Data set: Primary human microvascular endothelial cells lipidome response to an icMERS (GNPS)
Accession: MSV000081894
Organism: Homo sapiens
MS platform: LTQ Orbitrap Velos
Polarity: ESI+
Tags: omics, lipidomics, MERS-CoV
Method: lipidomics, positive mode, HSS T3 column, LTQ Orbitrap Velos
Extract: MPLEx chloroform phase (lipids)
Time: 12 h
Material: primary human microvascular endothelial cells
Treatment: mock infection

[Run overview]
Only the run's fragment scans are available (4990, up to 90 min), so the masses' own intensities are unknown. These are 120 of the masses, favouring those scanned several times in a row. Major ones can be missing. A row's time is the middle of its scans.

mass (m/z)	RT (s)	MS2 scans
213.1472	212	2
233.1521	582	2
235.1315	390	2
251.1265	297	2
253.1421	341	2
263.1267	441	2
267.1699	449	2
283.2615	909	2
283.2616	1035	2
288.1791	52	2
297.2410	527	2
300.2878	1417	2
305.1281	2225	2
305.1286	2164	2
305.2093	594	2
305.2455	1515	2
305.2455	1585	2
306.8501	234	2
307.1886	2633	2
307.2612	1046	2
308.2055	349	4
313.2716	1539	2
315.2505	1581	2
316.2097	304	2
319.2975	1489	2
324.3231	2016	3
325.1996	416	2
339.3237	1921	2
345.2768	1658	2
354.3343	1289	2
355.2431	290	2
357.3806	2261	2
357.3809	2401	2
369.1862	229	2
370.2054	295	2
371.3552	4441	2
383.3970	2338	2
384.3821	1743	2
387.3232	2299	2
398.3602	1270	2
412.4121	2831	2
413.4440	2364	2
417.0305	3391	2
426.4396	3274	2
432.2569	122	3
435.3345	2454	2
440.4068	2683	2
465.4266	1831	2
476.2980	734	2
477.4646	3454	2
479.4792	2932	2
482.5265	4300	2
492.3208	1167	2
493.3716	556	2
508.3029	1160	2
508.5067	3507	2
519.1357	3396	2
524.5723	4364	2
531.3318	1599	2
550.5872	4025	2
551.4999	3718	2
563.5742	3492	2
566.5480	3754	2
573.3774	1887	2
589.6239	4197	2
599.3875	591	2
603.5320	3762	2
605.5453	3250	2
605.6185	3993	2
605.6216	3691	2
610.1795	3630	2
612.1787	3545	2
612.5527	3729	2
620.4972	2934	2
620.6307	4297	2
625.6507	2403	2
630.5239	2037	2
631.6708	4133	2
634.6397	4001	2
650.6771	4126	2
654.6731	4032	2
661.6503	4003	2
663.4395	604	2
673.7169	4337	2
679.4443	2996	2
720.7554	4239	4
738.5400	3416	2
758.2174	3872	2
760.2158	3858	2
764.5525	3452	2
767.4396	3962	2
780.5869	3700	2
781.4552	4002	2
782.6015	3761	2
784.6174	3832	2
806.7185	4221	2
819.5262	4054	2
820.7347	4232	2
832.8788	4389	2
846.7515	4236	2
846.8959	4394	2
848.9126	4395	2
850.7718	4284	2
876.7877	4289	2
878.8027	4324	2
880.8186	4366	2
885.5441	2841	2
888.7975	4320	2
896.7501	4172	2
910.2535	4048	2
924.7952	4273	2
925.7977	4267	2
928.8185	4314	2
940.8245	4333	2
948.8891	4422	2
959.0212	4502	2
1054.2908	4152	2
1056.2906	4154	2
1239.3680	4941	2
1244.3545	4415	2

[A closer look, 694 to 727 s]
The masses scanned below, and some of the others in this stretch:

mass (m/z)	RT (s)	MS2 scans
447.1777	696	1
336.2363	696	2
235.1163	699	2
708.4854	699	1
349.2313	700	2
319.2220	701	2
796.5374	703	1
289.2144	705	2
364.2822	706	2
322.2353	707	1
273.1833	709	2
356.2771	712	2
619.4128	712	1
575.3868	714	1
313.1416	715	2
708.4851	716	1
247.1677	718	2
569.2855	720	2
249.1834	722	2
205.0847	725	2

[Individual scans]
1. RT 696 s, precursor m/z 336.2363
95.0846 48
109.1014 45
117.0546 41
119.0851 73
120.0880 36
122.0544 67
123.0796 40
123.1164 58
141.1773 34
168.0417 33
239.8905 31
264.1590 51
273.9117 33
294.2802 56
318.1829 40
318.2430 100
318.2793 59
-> Best ion formula, uncertain: C16H34NO6+. This spectrum alone may not be enough to confirm it.

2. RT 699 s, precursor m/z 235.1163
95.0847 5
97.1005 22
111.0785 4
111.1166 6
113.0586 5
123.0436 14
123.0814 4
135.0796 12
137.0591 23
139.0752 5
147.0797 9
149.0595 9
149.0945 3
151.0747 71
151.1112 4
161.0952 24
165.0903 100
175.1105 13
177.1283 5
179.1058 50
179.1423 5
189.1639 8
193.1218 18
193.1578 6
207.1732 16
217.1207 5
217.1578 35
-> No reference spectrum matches. Formula: undetermined. Fragments with one fitting formula: 135.0796 C9H11O+, 111.1166 C8H15+, 97.1005 C7H13+, 95.0847 C7H11+.

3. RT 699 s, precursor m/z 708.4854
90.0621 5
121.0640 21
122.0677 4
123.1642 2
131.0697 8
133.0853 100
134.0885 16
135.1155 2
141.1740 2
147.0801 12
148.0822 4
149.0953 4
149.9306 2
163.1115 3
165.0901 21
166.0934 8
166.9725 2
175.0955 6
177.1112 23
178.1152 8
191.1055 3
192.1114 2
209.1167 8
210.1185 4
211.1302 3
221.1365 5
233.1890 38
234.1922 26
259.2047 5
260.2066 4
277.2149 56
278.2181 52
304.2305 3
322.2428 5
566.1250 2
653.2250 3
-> Tentatively CCCCCCCCc1ccc(OCCOCCOCCOCCOCCOCCOCCOCCOCCOCCOCCO)cc1 or a related isomer (C36H66O12, [M+NH4]+).
Possible structures for C36H66O12 [M+NH4]+ (probability): 0.21 CCCCCCCCc1ccc(OCCOCCOCCOCCOCCOCCOCCOCCOCCOCCOCCO)cc1 | 0.19 Octoxynol-11, CC(C)(C)CC(C)(C)c1ccc(OCCOCCOCCOCCOCCOCCOCCOCCOCCOCCOCCO)cc1 | 0.60 other
Peak formulas, by exact mass: m/z 121.0640 C8H9O+ | m/z 131.0697 C6H11O3+ | m/z 133.0853 C6H13O3+ | m/z 147.0801 C10H11O+ | m/z 149.0953 C10H13O+ | m/z 165.0901 C10H13O2+ | m/z 175.0955 C8H15O4+ | m/z 177.1112 C8H17O4+ | m/z 209.1167 C12H17O3+ | m/z 221.1365 C10H21O5+ | m/z 233.1890 C16H25O+ | m/z 259.2047 C18H27O+ | m/z 277.2149 C18H29O2+

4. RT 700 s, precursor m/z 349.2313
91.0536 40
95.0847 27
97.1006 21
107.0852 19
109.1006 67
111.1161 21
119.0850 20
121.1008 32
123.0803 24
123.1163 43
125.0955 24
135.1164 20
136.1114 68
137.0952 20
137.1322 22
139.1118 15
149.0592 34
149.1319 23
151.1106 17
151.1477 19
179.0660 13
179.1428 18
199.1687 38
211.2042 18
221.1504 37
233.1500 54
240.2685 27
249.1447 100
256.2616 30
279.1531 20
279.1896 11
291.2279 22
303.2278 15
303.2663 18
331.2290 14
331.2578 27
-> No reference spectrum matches. Formula: undetermined. Precursor loses CH2O2 to 303.2278. Fragments with one fitting formula: 151.1477 C11H19+, 149.1319 C11H17+, 139.1118 C9H15O+, 137.1322 C10H17+, 137.0952 C9H13O+, 136.1114 C9H14N+, 135.1164 C10H15+, 125.0955 C8H13O+, 123.1163 C9H15+, 123.0803 C8H11O+, 121.1008 C9H13+, 119.0850 C9H11+, 111.1161 C8H15+, 109.1006 C8H13+, 107.0852 C8H11+, 97.1006 C7H13+, 95.0847 C7H11+, 91.0536 C7H7+. Commonly read as 91.0536 (benzyl or tropylium), though other structures fit.

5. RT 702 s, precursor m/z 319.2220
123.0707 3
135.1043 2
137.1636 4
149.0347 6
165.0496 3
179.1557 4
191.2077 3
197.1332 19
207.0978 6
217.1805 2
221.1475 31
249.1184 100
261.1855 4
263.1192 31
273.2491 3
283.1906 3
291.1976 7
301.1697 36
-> Best ion formula, uncertain: C18H32NaO3+. This scan alone may not settle the call. Much of the strong signal is not assigned to this ion.

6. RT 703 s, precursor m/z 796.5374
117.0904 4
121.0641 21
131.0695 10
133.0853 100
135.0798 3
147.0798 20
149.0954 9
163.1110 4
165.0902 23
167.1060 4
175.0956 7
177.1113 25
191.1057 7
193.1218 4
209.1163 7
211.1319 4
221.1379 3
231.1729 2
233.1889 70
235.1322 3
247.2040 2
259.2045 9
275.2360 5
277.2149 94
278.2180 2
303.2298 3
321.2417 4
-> C40H78NO14+; most likely C40H74O14 as [M+NH4]+. No structure assigned.
Possible structures for C40H74O14 [M+NH4]+ (probability): 0.46 Triton X-100.13, CC(C)(C)CC(C)(C)c1ccc(OCCOCCOCCOCCOCCOCCOCCOCCOCCOCCOCCOCCOCCO)cc1 | 0.13 CCCCCCCCc1ccc(OCCOCCOCCOCCOCCOCCOCCOCCOCCOCCOCCOCCOCCO)cc1 | 0.41 other
Peak formulas, by exact mass: m/z 121.0641 C8H9O+ | m/z 131.0695 C6H11O3+ | m/z 133.0853 C6H13O3+ | m/z 147.0798 C10H11O+ | m/z 149.0954 C10H13O+ | m/z 163.1110 C11H15O+ | m/z 165.0902 C10H13O2+ | m/z 167.1060 C10H15O2+ | m/z 175.0956 C8H15O4+ | m/z 177.1113 C8H17O4+ | m/z 191.1057 C12H15O2+ | m/z 209.1163 C12H17O3+ | m/z 233.1889 C16H25O+ | m/z 259.2045 C18H27O+ | m/z 275.2360 C19H31O+ | m/z 277.2149 C18H29O2+ | m/z 321.2417 C20H33O3+

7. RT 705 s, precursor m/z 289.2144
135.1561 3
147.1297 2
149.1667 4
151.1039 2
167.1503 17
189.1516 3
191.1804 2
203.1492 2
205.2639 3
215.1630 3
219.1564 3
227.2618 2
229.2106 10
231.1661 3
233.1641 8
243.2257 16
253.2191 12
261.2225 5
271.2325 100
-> Composition C19H29O2+; not identified further. This scan alone may not settle the call. Much of the strong signal is not assigned to this ion.

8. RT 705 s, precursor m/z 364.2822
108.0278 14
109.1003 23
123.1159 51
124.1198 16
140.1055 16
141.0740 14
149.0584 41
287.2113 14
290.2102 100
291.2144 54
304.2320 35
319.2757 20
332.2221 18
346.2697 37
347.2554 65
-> Composition C22H38NO3+; not identified further.
Peak formulas, by exact mass: m/z 109.1003 C8H13+ | m/z 123.1159 C9H15+ | m/z 140.1055 C8H14NO+ | m/z 149.0584 C9H9O2+ | m/z 290.2102 C18H28NO2+ (loss of C4H10O) | m/z 347.2554 C22H35O3+ (loss of NH3)

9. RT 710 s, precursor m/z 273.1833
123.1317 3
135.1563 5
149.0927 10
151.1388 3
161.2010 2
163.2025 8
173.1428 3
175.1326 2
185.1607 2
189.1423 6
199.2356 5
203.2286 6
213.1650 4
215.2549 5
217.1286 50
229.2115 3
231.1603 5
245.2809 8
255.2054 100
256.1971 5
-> Composition C18H25O2+; not identified further. This scan alone may not settle the call. Much of the strong signal is not assigned to this ion.

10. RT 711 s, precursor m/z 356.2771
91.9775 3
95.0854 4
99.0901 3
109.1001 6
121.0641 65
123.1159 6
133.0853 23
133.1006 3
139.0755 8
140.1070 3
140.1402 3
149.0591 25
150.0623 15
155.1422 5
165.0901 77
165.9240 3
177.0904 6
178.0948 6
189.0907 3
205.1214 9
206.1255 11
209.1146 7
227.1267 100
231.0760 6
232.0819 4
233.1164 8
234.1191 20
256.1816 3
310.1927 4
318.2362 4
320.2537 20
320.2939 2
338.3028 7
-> C20H38NO4+; most likely C20H34O4 as [M+NH4]+. No structure assigned.
Possible structures for C20H34O4 [M+NH4]+ (probability): 0.61 CC(C)(C)CC(C)(C)c1ccc(OCCOCCOCCO)cc1 | 0.06 CCCCCC(C)(C)c1ccc(OCCOCCOCCO)cc1 | 0.33 other
Peak formulas, by exact mass: m/z 95.0854 C7H11+ | m/z 109.1001 C8H13+ | m/z 121.0641 C8H9O+ | m/z 123.1159 C9H15+ | m/z 139.0755 C8H11O2+ | m/z 149.0591 C9H9O2+ | m/z 155.1422 C10H19O+ | m/z 165.0901 C10H13O2+ | m/z 177.0904 C11H13O2+ | m/z 227.1267 C12H19O4+

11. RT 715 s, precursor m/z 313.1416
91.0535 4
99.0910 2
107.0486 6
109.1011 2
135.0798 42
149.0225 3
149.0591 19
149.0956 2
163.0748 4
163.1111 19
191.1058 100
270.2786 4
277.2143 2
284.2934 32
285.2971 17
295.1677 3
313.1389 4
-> C19H21O4+; most likely C19H20O4 as [M+H]+. No structure assigned.
Peak formulas, by exact mass: m/z 91.0535 C7H7+ | m/z 107.0486 C7H7O+ | m/z 135.0798 C9H11O+ | m/z 149.0591 C9H9O2+ | m/z 163.1111 C11H15O+ | m/z 191.1058 C12H15O2+ | m/z 313.1389 C19H21O4+ precursor

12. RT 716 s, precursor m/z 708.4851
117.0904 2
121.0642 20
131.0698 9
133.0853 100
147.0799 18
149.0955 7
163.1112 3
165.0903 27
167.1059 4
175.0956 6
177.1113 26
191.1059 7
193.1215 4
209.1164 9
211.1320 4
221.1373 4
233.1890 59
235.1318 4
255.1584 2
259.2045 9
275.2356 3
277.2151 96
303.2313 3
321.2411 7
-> C36H70NO12+; most likely C36H66O12 as [M+NH4]+. No structure assigned.
Possible structures for C36H66O12 [M+NH4]+ (probability): 0.44 Octoxynol-11, CC(C)(C)CC(C)(C)c1ccc(OCCOCCOCCOCCOCCOCCOCCOCCOCCOCCOCCO)cc1 | 0.20 CCCCCCCCc1ccc(OCCOCCOCCOCCOCCOCCOCCOCCOCCOCCOCCO)cc1 | 0.36 other
Peak formulas, by exact mass: m/z 121.0642 C8H9O+ | m/z 131.0698 C6H11O3+ | m/z 133.0853 C6H13O3+ | m/z 147.0799 C10H11O+ | m/z 149.0955 C10H13O+ | m/z 165.0903 C10H13O2+ | m/z 175.0956 C8H15O4+ | m/z 177.1113 C8H17O4+ | m/z 191.1059 C12H15O2+ | m/z 209.1164 C12H17O3+ | m/z 211.1320 C12H19O3+ | m/z 221.1373 C10H21O5+ | m/z 233.1890 C16H25O+ | m/z 235.1318 C14H19O3+ | m/z 259.2045 C18H27O+ | m/z 277.2151 C18H29O2+ | m/z 321.2411 C20H33O3+

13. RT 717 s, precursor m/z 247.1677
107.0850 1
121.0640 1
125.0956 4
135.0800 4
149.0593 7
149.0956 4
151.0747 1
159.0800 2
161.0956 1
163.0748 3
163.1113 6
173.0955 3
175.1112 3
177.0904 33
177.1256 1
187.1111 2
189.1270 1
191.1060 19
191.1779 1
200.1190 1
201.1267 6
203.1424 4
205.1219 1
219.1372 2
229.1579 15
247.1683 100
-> Composition C16H23O2+; not identified further.
Possible structures for C16H22O2 [M+H]+ (probability): 0.10 3-(4-ethoxyphenyl)-2,2-diethylcyclobutan-1-one, CCOc1ccc(C2CC(=O)C2(CC)CC)cc1 | 0.90 other
Peak formulas, by exact mass: m/z 125.0956 C8H13O+ | m/z 135.0800 C9H11O+ | m/z 149.0593 C9H9O2+ (loss of C7H14) | m/z 149.0956 C10H13O+ (loss of C6H10O) | m/z 159.0800 C11H11O+ (loss of C5H12O) | m/z 163.0748 C10H11O2+ (loss of C6H12) | m/z 163.1113 C11H15O+ (loss of C5H8O) | m/z 173.0955 C12H13O+ (loss of C4H10O) | m/z 175.1112 C12H15O+ (loss of C4H8O) | m/z 177.0904 C11H13O2+ (loss of C5H10) | m/z 187.1111 C13H15O+ (loss of C3H8O) | m/z 189.1270 C13H17O+ (loss of C3H6O) | m/z 191.1060 C12H15O2+ (loss of C4H8) | m/z 201.1267 C14H17O+ (loss of C2H6O) | m/z 203.1424 C14H19O+ (loss of C2H4O) | m/z 219.1372 C14H19O2+ (loss of C2H4) | m/z 229.1579 C16H21O+ (loss of H2O) | m/z 247.1683 C16H23O2+ precursor

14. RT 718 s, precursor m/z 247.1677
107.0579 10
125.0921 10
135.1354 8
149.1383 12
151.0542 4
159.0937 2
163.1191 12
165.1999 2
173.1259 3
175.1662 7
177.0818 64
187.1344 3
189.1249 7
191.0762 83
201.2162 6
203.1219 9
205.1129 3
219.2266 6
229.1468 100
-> Composition C16H23O2+; not identified further. This scan alone may not settle the call. Much of the strong signal is not assigned to this ion.

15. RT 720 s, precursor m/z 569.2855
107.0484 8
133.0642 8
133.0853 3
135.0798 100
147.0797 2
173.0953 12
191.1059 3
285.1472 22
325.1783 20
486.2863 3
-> Tentatively CC(C)(c1ccc(O)cc1)c1ccc(OCC(O)COc2ccc(C(C)(C)c3ccc(OCC4CO4)cc3)cc2)cc1 or a related isomer (C36H40O6, [M+H]+). Likely class: Benzene and substituted derivatives.
Peak formulas, by exact mass: m/z 107.0484 C7H7O+ | m/z 133.0642 C9H9O+ | m/z 135.0798 C9H11O+ | m/z 173.0953 C12H13O+ | m/z 285.1472 C18H21O3+ | m/z 325.1783 C21H25O3+

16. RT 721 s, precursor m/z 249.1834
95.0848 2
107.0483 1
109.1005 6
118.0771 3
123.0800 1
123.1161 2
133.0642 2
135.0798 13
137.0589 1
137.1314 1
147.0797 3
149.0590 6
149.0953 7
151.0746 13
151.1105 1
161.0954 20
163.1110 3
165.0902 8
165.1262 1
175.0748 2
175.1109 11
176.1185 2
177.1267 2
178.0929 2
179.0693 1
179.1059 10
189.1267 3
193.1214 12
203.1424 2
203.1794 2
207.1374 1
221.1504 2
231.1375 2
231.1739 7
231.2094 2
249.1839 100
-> C16H25O2+; most likely C16H24O2 as [M+H]+. No structure assigned. Likely class: Organooxygen compounds.
Peak formulas, by exact mass: m/z 95.0848 C7H11+ | m/z 107.0483 C7H7O+ | m/z 109.1005 C8H13+ | m/z 118.0771 C9H10+• | m/z 123.0800 C8H11O+ | m/z 123.1161 C9H15+ | m/z 133.0642 C9H9O+ | m/z 135.0798 C9H11O+ | m/z 137.0589 C8H9O2+ | m/z 137.1314 C10H17+ | m/z 147.0797 C10H11O+ | m/z 149.0590 C9H9O2+ | m/z 149.0953 C10H13O+ | m/z 151.0746 C9H11O2+ (loss of C7H14) | m/z 151.1105 C10H15O+ (loss of C6H10O) | m/z 161.0954 C11H13O+ (loss of C5H12O) | m/z 163.1110 C11H15O+ (loss of C5H10O) | m/z 165.0902 C10H13O2+ (loss of C6H12) | m/z 165.1262 C11H17O+ (loss of C5H8O) | m/z 175.1109 C12H15O+ (loss of C4H10O) | m/z 177.1267 C12H17O+ (loss of C4H8O) | m/z 179.1059 C11H15O2+ (loss of C5H10) | m/z 189.1267 C13H17O+ (loss of C3H8O) | m/z 193.1214 C12H17O2+ (loss of C4H8) | m/z 203.1424 C14H19O+ (loss of C2H6O) | m/z 203.1794 C15H23+ (loss of CH2O2) | m/z 207.1374 C13H19O2+ (loss of C3H6) | m/z 231.1739 C16H23O+ (loss of H2O) | m/z 249.1839 C16H25O2+ precursor

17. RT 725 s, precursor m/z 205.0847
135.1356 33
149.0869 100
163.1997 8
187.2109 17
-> Best ion formula, uncertain: C12H13O3+. Much of the strong signal is not assigned to this ion.

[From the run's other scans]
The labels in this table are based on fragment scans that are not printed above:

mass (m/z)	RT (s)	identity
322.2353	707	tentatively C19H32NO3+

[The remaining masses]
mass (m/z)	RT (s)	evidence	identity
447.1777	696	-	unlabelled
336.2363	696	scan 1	tentatively C16H34NO6+
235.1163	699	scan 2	unlabelled
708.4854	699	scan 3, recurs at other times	tentatively CCCCCCCCc1ccc(OCCOCCOCCOCCOCCOCCOCCOCCOCCOCCOCCO)cc1 or an isomer, C36H66O12 [M+NH4]+, usually a lab contaminant (perhaps background, or a peak's tail)
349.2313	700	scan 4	unlabelled
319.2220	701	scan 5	tentatively C18H32NaO3+ (the spectrum may be mixed)
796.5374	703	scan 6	probably C40H74O14 [M+NH4]+
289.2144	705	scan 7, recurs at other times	probably C19H29O2+ (the spectrum may be mixed) (perhaps background, or a peak's tail)
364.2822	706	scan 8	C22H38NO3+
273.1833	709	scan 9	probably C18H25O2+ (the spectrum may be mixed)
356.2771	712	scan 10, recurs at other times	probably C20H34O4 [M+NH4]+ (perhaps background, or a peak's tail)
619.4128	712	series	probably an ethoxylated polymer, one of a series with steps of C2H4O
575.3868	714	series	probably an ethoxylated polymer, one of a series with steps of C2H4O
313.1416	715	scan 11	probably C19H20O4 [M+H]+
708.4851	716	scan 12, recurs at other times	probably C36H66O12 [M+NH4]+ (perhaps background, or a peak's tail)
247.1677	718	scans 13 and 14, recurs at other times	C16H23O2+ (perhaps background, or a peak's tail)
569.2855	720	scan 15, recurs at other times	tentatively CC(C)(c1ccc(O)cc1)c1ccc(OCC(O)COc2ccc(C(C)(C)c3ccc(OCC4CO4)cc3)cc2)cc1 or an isomer, C36H40O6 [M+H]+, usually a lab contaminant (perhaps background, or a peak's tail)
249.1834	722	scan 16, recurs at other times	probably C16H24O2 [M+H]+ (perhaps background, or a peak's tail)
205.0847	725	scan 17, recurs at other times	tentatively C12H13O3+ (the spectrum may be mixed) (perhaps background, or a peak's tail)